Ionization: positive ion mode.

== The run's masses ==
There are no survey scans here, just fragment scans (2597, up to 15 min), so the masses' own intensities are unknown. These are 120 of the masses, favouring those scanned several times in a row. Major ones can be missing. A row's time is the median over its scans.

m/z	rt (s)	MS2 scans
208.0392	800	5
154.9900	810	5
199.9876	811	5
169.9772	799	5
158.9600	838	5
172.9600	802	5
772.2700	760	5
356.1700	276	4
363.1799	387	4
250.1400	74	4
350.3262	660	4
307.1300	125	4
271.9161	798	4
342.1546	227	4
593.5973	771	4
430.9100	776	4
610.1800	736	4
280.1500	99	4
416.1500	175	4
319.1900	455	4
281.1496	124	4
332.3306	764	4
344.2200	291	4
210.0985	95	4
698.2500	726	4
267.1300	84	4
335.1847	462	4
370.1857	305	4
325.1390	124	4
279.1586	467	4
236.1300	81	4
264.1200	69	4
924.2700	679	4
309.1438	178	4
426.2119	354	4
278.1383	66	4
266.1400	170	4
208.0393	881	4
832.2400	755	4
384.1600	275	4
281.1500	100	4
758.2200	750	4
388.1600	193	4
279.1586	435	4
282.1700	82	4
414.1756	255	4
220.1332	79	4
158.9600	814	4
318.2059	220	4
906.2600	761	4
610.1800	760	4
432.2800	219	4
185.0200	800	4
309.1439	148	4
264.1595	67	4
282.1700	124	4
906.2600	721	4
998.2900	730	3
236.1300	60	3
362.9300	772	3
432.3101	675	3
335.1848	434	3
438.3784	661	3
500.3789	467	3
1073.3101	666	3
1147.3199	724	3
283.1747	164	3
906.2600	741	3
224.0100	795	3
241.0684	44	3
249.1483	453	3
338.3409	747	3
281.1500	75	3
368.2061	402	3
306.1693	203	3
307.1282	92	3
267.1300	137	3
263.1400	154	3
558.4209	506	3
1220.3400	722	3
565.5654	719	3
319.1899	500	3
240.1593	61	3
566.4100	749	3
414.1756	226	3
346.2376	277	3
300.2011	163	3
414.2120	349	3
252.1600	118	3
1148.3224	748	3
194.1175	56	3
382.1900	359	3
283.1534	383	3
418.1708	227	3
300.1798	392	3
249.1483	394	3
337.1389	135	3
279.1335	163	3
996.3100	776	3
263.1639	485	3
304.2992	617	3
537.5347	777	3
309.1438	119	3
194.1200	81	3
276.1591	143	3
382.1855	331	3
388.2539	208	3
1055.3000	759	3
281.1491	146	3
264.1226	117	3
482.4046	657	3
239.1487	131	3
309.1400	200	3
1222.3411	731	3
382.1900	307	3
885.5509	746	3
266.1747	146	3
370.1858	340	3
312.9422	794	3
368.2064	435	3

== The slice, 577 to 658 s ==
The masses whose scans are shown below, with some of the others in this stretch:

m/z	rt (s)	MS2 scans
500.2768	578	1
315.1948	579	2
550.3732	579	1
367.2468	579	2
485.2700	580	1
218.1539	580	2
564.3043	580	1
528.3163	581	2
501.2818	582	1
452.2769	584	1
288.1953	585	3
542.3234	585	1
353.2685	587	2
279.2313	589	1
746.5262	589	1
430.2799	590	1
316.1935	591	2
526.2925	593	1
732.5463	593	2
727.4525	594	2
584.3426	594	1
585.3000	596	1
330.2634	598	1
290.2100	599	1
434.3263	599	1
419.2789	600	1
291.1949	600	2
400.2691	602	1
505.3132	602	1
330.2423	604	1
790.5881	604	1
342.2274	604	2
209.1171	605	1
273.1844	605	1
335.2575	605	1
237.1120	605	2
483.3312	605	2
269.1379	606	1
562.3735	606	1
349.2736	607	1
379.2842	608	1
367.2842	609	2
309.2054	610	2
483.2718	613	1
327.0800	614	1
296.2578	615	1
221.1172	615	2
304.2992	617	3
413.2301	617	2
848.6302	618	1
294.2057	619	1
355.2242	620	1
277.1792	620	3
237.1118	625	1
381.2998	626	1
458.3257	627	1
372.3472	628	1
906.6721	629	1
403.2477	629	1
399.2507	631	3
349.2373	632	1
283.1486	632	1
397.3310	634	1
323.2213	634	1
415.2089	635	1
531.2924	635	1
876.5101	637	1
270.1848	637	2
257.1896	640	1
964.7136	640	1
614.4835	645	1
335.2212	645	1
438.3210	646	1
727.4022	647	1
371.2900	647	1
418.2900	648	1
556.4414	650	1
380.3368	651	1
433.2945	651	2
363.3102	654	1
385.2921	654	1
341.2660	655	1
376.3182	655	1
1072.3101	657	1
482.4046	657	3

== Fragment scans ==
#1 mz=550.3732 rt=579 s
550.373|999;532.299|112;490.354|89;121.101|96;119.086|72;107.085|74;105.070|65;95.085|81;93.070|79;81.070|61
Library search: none. No formula scored well. Small ions: 121.101 C9H13+, 119.086 C9H11+, 107.085 C8H11+, 105.070 C8H9+, 95.085 C7H11+, 93.070 C7H9+, 81.070 C6H9+.

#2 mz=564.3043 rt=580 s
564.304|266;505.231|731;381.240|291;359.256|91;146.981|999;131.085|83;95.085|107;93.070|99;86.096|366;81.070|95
Likely the lipid LPC 20:5 (C28H48NO7P, [M+Na]+). Confidence 0.79.
Peaks: 564.304 = C28H48NNaO7P+ precursor | 505.231 = C25H39NaO7P+ loss of C3H9N | 146.981 = C2H5NaO4P+ | 131.085 = C10H11+ | 95.085 = C7H11+ | 93.070 = C7H9+ | 86.096 = C5H12N+ | 81.070 = C6H9+

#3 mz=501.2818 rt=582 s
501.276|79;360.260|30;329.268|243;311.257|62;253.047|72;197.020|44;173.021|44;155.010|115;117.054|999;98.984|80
Tentatively the lipid LPG 16:0;O (C22H45O10P, [M+H]+). Confidence 0.70.
Peaks: 501.276 = C22H46O10P+ precursor | 329.268 = C19H37O4+ loss of C3H9O6P | 311.257 = C19H35O3+ | 253.047 = C8H14O7P+ | 197.020 = C5H10O6P+ | 173.021 = C3H10O6P+ | 155.010 = C3H8O5P+ | 117.054 = C5H9O3+ | 98.984 = H4O4P+

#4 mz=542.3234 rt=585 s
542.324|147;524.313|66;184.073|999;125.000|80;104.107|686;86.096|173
Elutes with scan 2, and the two masses fit one molecule, C28H48NO7P, as [M+Na]+ there and [M+H]+ here. LPC 20:5, C28H48NO7P, [M+H]+; lysophosphatidylcholine by its class-specific fragments.
Peaks: 542.324 = C28H49NO7P+ precursor | 524.313 = C28H47NO6P+ loss of H2O | 184.073 = C5H15NO4P+ | 125.000 = C2H6O4P+ | 104.107 = C5H14NO+ | 86.096 = C5H12N+

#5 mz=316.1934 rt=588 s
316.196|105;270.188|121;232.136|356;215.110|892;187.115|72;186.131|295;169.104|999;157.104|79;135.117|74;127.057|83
C16H30NO3S+; most likely C16H29NO3S as [M+H]+. No structure assigned. Confidence 0.94.
Peaks: 316.196 = C16H30NO3S+ precursor | 270.188 = C15H28NOS+ loss of CH2O2 | 232.136 = C11H22NO2S+ loss of C5H8O | 215.110 = C11H19O2S+ loss of C5H11NO | 187.115 = C10H19OS+ loss of C6H11NO2 | 186.131 = C10H20NS+ loss of C6H10O3 | 169.104 = C10H17S+ loss of C6H13NO3 | 157.104 = C9H17S+ loss of C7H13NO3 | 135.117 = C10H15+ loss of C6H15NO3S | 127.057 = C7H11S+ loss of C9H19NO3

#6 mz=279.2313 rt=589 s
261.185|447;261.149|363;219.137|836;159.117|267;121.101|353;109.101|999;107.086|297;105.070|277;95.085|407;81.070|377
The ion is C18H31O2+. Confidence 1.00.
Peaks: 121.101 = C9H13+ loss of C9H18O2 | 109.101 = C8H13+ loss of C10H18O2 | 107.086 = C8H11+ loss of C10H20O2 | 105.070 = C8H9+ loss of C10H22O2 | 95.085 = C7H11+ loss of C11H20O2 | 81.070 = C6H9+ loss of C12H22O2

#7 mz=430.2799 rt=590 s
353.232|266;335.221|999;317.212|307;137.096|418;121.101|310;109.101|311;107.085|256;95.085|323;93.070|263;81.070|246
C22H40NO7+; most likely C22H36O7 as [M+NH4]+. No structure assigned. Confidence 0.93.
Peaks: 353.232 = C20H33O5+ loss of C2H7NO2 | 335.221 = C20H31O4+ | 317.212 = C20H29O3+ | 137.096 = C9H13O+ | 121.101 = C9H13+ | 109.101 = C8H13+ | 107.085 = C8H11+ | 95.085 = C7H11+ | 93.070 = C7H9+ | 81.070 = C6H9+

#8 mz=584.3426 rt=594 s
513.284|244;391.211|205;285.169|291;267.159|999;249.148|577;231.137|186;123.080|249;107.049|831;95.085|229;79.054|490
C30H50NO10+; most likely C30H46O10 as [M+NH4]+. No structure assigned. Confidence 0.98.
Peaks: 513.284 = C30H41O7+ | 391.211 = C22H31O6+ loss of C8H19NO4 | 285.169 = C15H25O5+ | 267.159 = C15H23O4+ | 249.148 = C15H21O3+ | 231.137 = C15H19O2+ | 123.080 = C8H11O+ | 107.049 = C7H7O+ | 95.085 = C7H11+ | 79.054 = C6H7+

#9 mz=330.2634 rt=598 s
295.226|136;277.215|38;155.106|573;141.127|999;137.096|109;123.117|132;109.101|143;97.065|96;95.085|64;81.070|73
The ion is C18H36NO4+. Confidence 1.00. Class: Fatty Acyls.
Peaks: 295.226 = C18H31O3+ loss of H2O + NH3 | 155.106 = C9H15O2+ loss of C9H21NO2 | 141.127 = C9H17O+ loss of C9H19NO3 | 137.096 = C9H13O+ | 123.117 = C9H15+ | 109.101 = C8H13+ | 97.065 = C6H9O+ | 95.085 = C7H11+ | 81.070 = C6H9+

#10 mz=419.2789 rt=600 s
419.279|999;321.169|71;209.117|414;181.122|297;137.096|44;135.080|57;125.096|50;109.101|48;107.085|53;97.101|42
The ion is C25H39O5+. Confidence 1.00. Class: Prenol lipids.
Peaks: 419.279 = C25H39O5+ precursor | 321.169 = C18H25O5+ loss of C7H14 | 209.117 = C12H17O3+ | 181.122 = C11H17O2+ | 137.096 = C9H13O+ | 135.080 = C9H11O+ | 125.096 = C8H13O+ | 109.101 = C8H13+ | 107.085 = C8H11+ | 97.101 = C7H13+

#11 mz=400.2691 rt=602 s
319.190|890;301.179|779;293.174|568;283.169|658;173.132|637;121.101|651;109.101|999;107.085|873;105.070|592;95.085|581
C21H38NO6+; most likely C21H34O6 as [M+NH4]+. No structure assigned. Confidence 0.96.
Peaks: 319.190 = C19H27O4+ | 301.179 = C19H25O3+ | 283.169 = C19H23O2+ | 173.132 = C13H17+ | 121.101 = C9H13+ | 109.101 = C8H13+ | 107.085 = C8H11+ | 105.070 = C8H9+ | 95.085 = C7H11+

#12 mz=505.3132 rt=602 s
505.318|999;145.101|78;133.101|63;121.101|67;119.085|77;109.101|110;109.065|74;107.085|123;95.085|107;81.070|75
Formula C29H44O7 ([M+H]+), rings plus double bonds: 8. No structure assigned.
Peaks: 505.318 = C29H45O7+ precursor | 145.101 = C11H13+ | 121.101 = C9H13+ | 119.085 = C9H11+ | 109.101 = C8H13+ | 109.065 = C7H9O+ | 107.085 = C8H11+ | 95.085 = C7H11+ | 81.070 = C6H9+

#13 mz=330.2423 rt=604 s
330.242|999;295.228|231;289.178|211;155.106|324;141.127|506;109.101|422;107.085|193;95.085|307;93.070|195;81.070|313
Best ion formula, uncertain: C21H32NO2+. Confidence 0.68.
Peaks: 330.242 = C21H32NO2+ precursor | 295.228 = C21H29N+• | 155.106 = C9H15O2+ loss of C12H17N | 141.127 = C9H17O+ loss of C12H15NO | 109.101 = C8H13+ | 107.085 = C8H11+ | 95.085 = C7H11+ | 93.070 = C7H9+ | 81.070 = C6H9+

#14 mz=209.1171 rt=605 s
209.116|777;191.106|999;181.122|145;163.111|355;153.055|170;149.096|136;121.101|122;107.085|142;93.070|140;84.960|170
Level 3: related to the [M+H-H2O]+ ion of 5-(6-Methyl-6-hydroxyheptyl)furan-2(5H)-one, CC(C)(O)CCCCCC1C=CC(=O)O1, with +O -H2 (+13.9793 Da). (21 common, 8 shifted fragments) That gives C12H17O3+. Treat the relationship as a lead only.
Peaks: 209.116 = C12H17O3+ precursor | 191.106 = C12H15O2+ loss of H2O | 163.111 = C11H15O+ loss of CH2O2 | 153.055 = C8H9O3+ loss of C4H8 | 149.096 = C10H13O+ loss of C2H4O2 | 121.101 = C9H13+ loss of C3H4O3 | 107.085 = C8H11+ loss of C4H6O3 | 93.070 = C7H9+ loss of C5H8O3

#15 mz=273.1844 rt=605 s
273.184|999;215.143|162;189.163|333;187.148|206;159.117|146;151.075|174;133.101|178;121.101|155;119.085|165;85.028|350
The ion is C18H25O2+. Confidence 0.99.
Peaks: 273.184 = C18H25O2+ precursor | 215.143 = C15H19O+ loss of C3H6O | 189.163 = C14H21+ loss of C4H4O2 | 187.148 = C14H19+ loss of C4H6O2 | 159.117 = C12H15+ loss of C6H10O2 | 151.075 = C9H11O2+ loss of C9H14 | 121.101 = C9H13+ loss of C9H12O2 | 119.085 = C9H11+ loss of C9H14O2 | 85.028 = C4H5O2+ loss of C14H20

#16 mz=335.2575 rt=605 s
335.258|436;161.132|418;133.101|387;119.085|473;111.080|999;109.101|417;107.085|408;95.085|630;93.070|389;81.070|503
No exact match. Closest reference: Dihydrotestosterone, CC12CCC3C(CCC4CC(=O)CCC43C)C1CCC2O ([M+H]+ 291.2319), shifted by +44.0262 (+C2H4O). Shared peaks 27, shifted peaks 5. Ion C21H35O3+, neutral C21H34O3. The link is tentative.
Peaks: 335.258 = C21H35O3+ precursor | 161.132 = C12H17+ loss of C9H18O3 | 119.085 = C9H11+ | 111.080 = C7H11O+ | 109.101 = C8H13+ | 107.085 = C8H11+ | 95.085 = C7H11+ | 93.070 = C7H9+ | 81.070 = C6H9+

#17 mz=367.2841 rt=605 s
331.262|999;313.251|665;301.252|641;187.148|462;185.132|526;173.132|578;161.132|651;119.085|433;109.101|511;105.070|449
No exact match. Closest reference: Prostaglandin D1 Alcohol, CCCCCC(O)C=CC1C(=O)CC(O)C1CCCCCCCO ([M+H]+ 341.2686), shifted by +26.0157 (+C2H2). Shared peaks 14, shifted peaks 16. Likely C22H38O4, observed as [M+H]+. The scaffold is a hypothesis.
Peaks: 331.262 = C22H35O2+ loss of 2 H2O | 313.251 = C22H33O+ loss of 3 H2O | 187.148 = C14H19+ | 185.132 = C14H17+ | 173.132 = C13H17+ | 161.132 = C12H17+ | 119.085 = C9H11+ | 109.101 = C8H13+ | 105.070 = C8H9+

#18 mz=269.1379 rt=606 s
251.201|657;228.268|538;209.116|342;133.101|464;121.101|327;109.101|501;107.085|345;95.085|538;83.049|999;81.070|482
The ion is C14H21O5+. Confidence 0.97.
Peaks: 121.101 = C9H13+ loss of C5H8O5 | 109.101 = C8H13+ loss of C6H8O5 | 107.085 = C8H11+ loss of C6H10O5 | 95.085 = C7H11+ loss of C7H10O5 | 83.049 = C5H7O+ loss of C9H14O4 | 81.070 = C6H9+ loss of C8H12O5

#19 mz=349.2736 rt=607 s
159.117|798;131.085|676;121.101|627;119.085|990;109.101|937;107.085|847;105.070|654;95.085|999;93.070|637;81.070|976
Appears at about the same time as scan 17, and the two masses fit one molecule, C22H38O4, as [M+H]+ there and [M+H-H2O]+ here. So this ion is probably C22H37O3+.
Peaks: 159.117 = C12H15+ loss of C10H22O3 | 131.085 = C10H11+ | 121.101 = C9H13+ | 119.085 = C9H11+ | 109.101 = C8H13+ | 107.085 = C8H11+ | 105.070 = C8H9+ | 95.085 = C7H11+ | 93.070 = C7H9+ | 81.070 = C6H9+

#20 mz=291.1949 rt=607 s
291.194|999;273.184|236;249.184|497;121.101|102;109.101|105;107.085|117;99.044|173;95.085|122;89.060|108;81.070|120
The ion is C18H27O3+. Confidence 1.00.
Peaks: 291.194 = C18H27O3+ precursor | 273.184 = C18H25O2+ loss of H2O | 249.184 = C16H25O2+ loss of C2H2O | 121.101 = C9H13+ loss of C9H14O3 | 109.101 = C8H13+ loss of C10H14O3 | 107.085 = C8H11+ loss of C10H16O3 | 99.044 = C5H7O2+ loss of C13H20O | 95.085 = C7H11+ loss of C11H16O3 | 81.070 = C6H9+

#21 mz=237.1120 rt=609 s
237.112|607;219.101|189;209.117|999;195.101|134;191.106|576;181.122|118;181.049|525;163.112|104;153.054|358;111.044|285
The ion is C13H17O4+. Confidence 0.99.
Peaks: 237.112 = C13H17O4+ precursor | 219.101 = C13H15O3+ loss of H2O | 209.117 = C12H17O3+ loss of CO | 195.101 = C11H15O3+ loss of C2H2O | 191.106 = C12H15O2+ loss of CH2O2 | 181.122 = C11H17O2+ loss of C2O2 | 181.049 = C9H9O4+ loss of C4H8 | 163.112 = C11H15O+ loss of C2H2O3 | 153.054 = C8H9O3+ loss of C5H8O | 111.044 = C6H7O2+ loss of C7H10O2

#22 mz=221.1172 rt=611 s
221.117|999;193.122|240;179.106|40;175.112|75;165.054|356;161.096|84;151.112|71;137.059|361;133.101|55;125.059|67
The ion is C13H17O3+. Confidence 1.00.
Peaks: 221.117 = C13H17O3+ precursor | 193.122 = C12H17O2+ loss of CO | 179.106 = C11H15O2+ loss of C2H2O | 175.112 = C12H15O+ loss of CH2O2 | 165.054 = C9H9O3+ loss of C4H8 | 161.096 = C11H13O+ loss of C2H4O2 | 151.112 = C10H15O+ loss of C3H2O2 | 137.059 = C8H9O2+ loss of C5H8O | 125.059 = C7H9O2+ loss of C6H8O

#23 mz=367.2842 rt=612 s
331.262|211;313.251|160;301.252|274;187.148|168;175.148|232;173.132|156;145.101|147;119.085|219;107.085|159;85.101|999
The ion is C22H39O4+. Confidence 1.00.
Peaks: 331.262 = C22H35O2+ loss of 2 H2O | 313.251 = C22H33O+ loss of 3 H2O | 301.252 = C21H33O+ | 187.148 = C14H19+ | 175.148 = C13H19+ loss of C9H20O4 | 173.132 = C13H17+ | 145.101 = C11H13+ | 119.085 = C9H11+ | 107.085 = C8H11+ | 85.101 = C6H13+

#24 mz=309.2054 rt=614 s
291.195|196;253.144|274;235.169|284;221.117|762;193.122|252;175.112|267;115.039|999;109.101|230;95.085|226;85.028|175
The ion is C18H29O4+. Confidence 1.00.
Peaks: 291.195 = C18H27O3+ loss of H2O | 253.144 = C14H21O4+ loss of C4H8 | 235.169 = C15H23O2+ loss of C3H6O2 | 221.117 = C13H17O3+ loss of C5H12O | 193.122 = C12H17O2+ loss of C6H12O2 | 175.112 = C12H15O+ loss of C6H14O3 | 115.039 = C5H7O3+ loss of C13H22O | 109.101 = C8H13+ | 95.085 = C7H11+ | 85.028 = C4H5O2+

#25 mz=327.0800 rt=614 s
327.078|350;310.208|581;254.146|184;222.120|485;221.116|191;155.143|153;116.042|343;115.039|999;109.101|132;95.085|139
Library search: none. No formula scored well. Small ions: 115.039 C5H7O3+, 109.101 C8H13+, 95.085 C7H11+.

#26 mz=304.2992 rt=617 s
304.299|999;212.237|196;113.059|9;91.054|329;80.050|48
Benzododecinium, CCCCCCCCCCCC[N+](C)(C)Cc1ccccc1 or a close isomer (C21H38N, [M]+). Confidence 0.97. Class: Benzene and substituted derivatives.
Peaks: 304.299 = C21H38N+ precursor | 212.237 = C14H30N+ loss of C7H8 | 91.054 = C7H7+ | 80.050 = C5H6N+

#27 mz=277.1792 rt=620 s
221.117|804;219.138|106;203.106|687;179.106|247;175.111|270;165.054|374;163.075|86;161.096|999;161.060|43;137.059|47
The ion is C17H25O3+. Confidence 1.00.
Peaks: 221.117 = C13H17O3+ loss of C4H8 | 219.138 = C14H19O2+ loss of C3H6O | 203.106 = C13H15O2+ loss of C4H10O | 179.106 = C11H15O2+ loss of C6H10O | 175.111 = C12H15O+ loss of C5H10O2 | 165.054 = C9H9O3+ loss of C8H16 | 163.075 = C10H11O2+ loss of C7H14O | 161.096 = C11H13O+ loss of C6H12O2 | 161.060 = C10H9O2+ loss of C7H16O | 137.059 = C8H9O2+ loss of C9H16O
Chance of each structure for C17H24O3 [M+H]+: CC(C)(C)C1=CC(=CC(=O)CO)C=C(C(C)(C)C)C1=O 10% | none of these 90%

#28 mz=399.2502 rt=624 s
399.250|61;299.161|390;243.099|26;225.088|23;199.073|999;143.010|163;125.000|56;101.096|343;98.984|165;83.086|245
Tri(butoxyethyl)phosphate, C18H39O7P, [M+H]+, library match (level 2). SMILES CCCCOCCOP(=O)(OCCOCCCC)OCCOCCCC.
Peaks: 399.250 = C18H40O7P+ precursor | 299.161 = C12H28O6P+ loss of C6H12O | 243.099 = C8H20O6P+ loss of C10H20O | 225.088 = C8H18O5P+ loss of C10H22O2 | 199.073 = C6H16O5P+ | 143.010 = C2H8O5P+ | 125.000 = C2H6O4P+ | 101.096 = C6H13O+ | 98.984 = H4O4P+ | 83.086 = C6H11+

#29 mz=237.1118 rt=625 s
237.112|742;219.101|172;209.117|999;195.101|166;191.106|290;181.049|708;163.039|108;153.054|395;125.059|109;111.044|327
The ion is C13H17O4+. Confidence 0.99.
Peaks: 237.112 = C13H17O4+ precursor | 219.101 = C13H15O3+ loss of H2O | 209.117 = C12H17O3+ loss of CO | 195.101 = C11H15O3+ loss of C2H2O | 191.106 = C12H15O2+ loss of CH2O2 | 181.049 = C9H9O4+ loss of C4H8 | 163.039 = C9H7O3+ loss of C4H10O | 153.054 = C8H9O3+ loss of C5H8O | 125.059 = C7H9O2+ loss of C6H8O2 | 111.044 = C6H7O2+ loss of C7H10O2

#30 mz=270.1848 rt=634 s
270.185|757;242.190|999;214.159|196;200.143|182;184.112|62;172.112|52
C18H24NO+; most likely C18H23NO as [M+H]+. No structure assigned. Confidence 0.81.
Peaks: 270.185 = C18H24NO+ precursor | 242.190 = C17H24N+ loss of CO | 214.159 = C15H20N+ loss of C3H4O | 200.143 = C14H18N+ loss of C4H6O | 184.112 = C13H14N+ loss of C5H10O | 172.112 = C12H14N+ loss of C6H10O

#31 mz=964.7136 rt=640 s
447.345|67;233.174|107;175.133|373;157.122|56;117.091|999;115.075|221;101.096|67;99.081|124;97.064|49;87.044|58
Tentatively CC(O)COC(C)COC(C)COC(C)COC(C)COC(C)COC(C)COC(C)COC(C)COC(C)COC(C)COC(C)COC(C)COC(C)COC(C)COC(C)CO (C48H98O17, [M+NH4]+). Confidence 0.70.
Peaks: 447.345 = C28H47O4+ | 233.174 = C12H25O4+ | 175.133 = C9H19O3+ | 157.122 = C9H17O2+ | 117.091 = C6H13O2+ | 115.075 = C6H11O2+ | 101.096 = C6H13O+ | 99.081 = C6H11O+ | 97.064 = C6H9O+ | 87.044 = C4H7O2+
Chance of each structure for C48H98O17 [M+NH4]+: CC(O)COC(C)COC(C)COC(C)COC(C)COC(C)COC(C)COC(C)COC(C)COC(C)COC(C)COC(C)COC(C)COC(C)COC(C)COC(C)CO 70% | OCCCOCCCOCCCOCCCOCCCOCCCOCCCOCCCOCCCOCCCOCCCOCCCOCCCOCCCOCCCOCCCO 9% | none of these 21%

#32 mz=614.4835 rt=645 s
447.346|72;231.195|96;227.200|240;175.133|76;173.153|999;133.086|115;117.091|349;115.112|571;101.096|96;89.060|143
C31H68NO10+; most likely C31H64O10 as [M+NH4]+. No structure assigned. Confidence 0.97. Class: Organooxygen compounds.
Peaks: 231.195 = C13H27O3+ | 227.200 = C14H27O2+ | 175.133 = C9H19O3+ | 173.153 = C10H21O2+ | 117.091 = C6H13O2+ | 115.112 = C7H15O+ | 101.096 = C6H13O+ | 89.060 = C4H9O2+
Chance of each structure for C31H64O10 [M+NH4]+: CCCCOCC(C)OCC(C)OCC(C)OCC(C)OCC(C)OCC(C)OCC(C)OCC(C)OCC(C)O 43% | CCCCOC(C)COC(C)COC(C)COC(C)COC(C)COC(C)COC(C)COC(C)COC(C)CO 14% | none of these 43%

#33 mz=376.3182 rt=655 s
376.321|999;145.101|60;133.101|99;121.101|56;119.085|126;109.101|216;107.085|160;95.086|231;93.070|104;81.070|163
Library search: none. No formula scored well. Small ions: 145.101 C11H13+, 121.101 C9H13+, 119.085 C9H11+, 109.101 C8H13+, 107.085 C8H11+, 95.086 C7H11+, 93.070 C7H9+, 81.070 C6H9+.

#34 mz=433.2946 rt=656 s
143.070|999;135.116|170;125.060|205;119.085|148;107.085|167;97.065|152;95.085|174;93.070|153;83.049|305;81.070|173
The ion is C26H41O5+. Confidence 1.00.
Peaks: 143.070 = C7H11O3+ | 135.116 = C10H15+ | 125.060 = C7H9O2+ | 119.085 = C9H11+ | 107.085 = C8H11+ | 97.065 = C6H9O+ | 95.085 = C7H11+ | 93.070 = C7H9+ | 83.049 = C5H7O+ | 81.070 = C6H9+

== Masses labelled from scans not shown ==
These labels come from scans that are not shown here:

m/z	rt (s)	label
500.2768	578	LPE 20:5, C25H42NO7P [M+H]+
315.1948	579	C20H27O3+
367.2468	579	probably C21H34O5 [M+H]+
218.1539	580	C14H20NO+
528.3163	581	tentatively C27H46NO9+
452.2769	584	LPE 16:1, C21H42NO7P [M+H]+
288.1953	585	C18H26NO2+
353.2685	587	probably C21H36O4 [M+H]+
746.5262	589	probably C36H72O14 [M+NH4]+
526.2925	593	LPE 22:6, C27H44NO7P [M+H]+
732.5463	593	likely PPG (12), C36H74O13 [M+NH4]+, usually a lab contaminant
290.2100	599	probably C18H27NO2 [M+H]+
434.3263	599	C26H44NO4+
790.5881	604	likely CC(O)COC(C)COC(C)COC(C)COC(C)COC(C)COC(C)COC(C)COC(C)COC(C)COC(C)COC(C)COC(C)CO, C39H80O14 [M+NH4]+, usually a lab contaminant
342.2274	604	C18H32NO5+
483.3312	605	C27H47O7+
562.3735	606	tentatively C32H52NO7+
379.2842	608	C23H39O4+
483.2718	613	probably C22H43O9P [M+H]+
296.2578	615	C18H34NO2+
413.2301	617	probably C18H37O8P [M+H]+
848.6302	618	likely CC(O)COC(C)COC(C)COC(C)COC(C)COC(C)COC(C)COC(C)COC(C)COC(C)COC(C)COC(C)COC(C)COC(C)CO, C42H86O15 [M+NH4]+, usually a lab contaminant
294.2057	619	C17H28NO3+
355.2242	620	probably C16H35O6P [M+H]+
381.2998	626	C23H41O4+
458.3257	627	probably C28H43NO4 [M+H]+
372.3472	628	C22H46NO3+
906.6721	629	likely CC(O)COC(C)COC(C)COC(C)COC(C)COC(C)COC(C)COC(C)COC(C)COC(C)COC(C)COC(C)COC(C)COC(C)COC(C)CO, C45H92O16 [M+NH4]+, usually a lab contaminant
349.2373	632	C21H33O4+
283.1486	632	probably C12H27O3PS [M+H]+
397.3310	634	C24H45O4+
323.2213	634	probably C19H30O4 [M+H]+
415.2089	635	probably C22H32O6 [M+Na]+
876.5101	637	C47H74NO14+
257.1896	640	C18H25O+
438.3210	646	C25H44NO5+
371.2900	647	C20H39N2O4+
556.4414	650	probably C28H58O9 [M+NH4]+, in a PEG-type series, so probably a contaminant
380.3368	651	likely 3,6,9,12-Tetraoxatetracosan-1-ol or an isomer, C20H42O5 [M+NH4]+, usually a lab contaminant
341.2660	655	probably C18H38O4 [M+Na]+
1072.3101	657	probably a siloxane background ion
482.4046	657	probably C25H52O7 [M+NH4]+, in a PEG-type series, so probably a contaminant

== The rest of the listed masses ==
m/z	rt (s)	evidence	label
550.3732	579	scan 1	no label
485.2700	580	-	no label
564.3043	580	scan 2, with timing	probably [M+Na]+ of the molecule that gives 542.3234 (LPC 20:5)
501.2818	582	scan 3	tentatively LPG 16:0;O, C22H45O10P [M+H]+
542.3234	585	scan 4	LPC 20:5, C28H48NO7P [M+H]+
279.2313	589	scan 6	C18H31O2+
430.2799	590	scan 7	probably C22H36O7 [M+NH4]+
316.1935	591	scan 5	probably C16H29NO3S [M+H]+
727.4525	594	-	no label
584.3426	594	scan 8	probably C30H46O10 [M+NH4]+
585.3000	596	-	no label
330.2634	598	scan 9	C18H36NO4+
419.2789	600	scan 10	C25H39O5+
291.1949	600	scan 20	C18H27O3+
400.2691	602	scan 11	probably C21H34O6 [M+NH4]+
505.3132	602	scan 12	probably C29H44O7 [M+H]+
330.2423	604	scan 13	tentatively C21H32NO2+
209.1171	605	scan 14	C12H17O3+
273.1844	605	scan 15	C18H25O2+
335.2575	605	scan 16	probably C21H34O3 [M+H]+
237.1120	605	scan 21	C13H17O4+
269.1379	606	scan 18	C14H21O5+
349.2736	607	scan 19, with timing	probably [M+H-H2O]+ of the molecule that gives 367.2842 (C22H38O4)
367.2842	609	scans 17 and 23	probably C22H38O4 [M+H]+
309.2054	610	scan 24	C18H29O4+
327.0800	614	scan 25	no label
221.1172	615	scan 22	C13H17O3+
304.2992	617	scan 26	Benzododecinium or an isomer, C21H38N [M]+, usually a lab contaminant
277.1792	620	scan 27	C17H25O3+
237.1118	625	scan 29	C13H17O4+
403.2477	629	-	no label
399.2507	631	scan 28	putatively Tri(butoxyethyl)phosphate, C18H39O7P [M+H]+, usually a lab contaminant
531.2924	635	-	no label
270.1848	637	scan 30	probably C18H23NO [M+H]+
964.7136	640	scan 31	tentatively CC(O)COC(C)COC(C)COC(C)COC(C)COC(C)COC(C)COC(C)COC(C)COC(C)COC(C)COC(C)COC(C)COC(C)COC(C)COC(C)CO, C48H98O17 [M+NH4]+, usually a lab contaminant
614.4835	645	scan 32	probably C31H64O10 [M+NH4]+, in a PEG-type series, so probably a contaminant
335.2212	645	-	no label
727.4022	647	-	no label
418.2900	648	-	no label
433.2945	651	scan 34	C26H41O5+
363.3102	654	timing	probably [M+H]+ of the molecule that gives 380.3368 (likely 3,6,9,12-Tetraoxatetracosan-1-ol or an isomer), usually a lab contaminant
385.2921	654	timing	probably [M+Na]+ of the molecule that gives 380.3368 (likely 3,6,9,12-Tetraoxatetracosan-1-ol or an isomer), usually a lab contaminant
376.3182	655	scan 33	no label

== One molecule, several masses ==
- At 585 s, 2 masses probably come from one molecule, LPC 20:5 (C28H48NO7P): 542.3234 [M+H]+ and 564.3043 [M+Na]+.
- At 609 s, 2 masses probably come from one molecule, C22H38O4: 367.2842 [M+H]+ and 349.2736 [M+H-H2O]+.
- At 651 s, 3 masses probably come from one molecule, likely 3,6,9,12-Tetraoxatetracosan-1-ol or an isomer (C20H42O5), usually a lab contaminant: 380.3368 [M+NH4]+, 363.3102 [M+H]+ and 385.2921 [M+Na]+.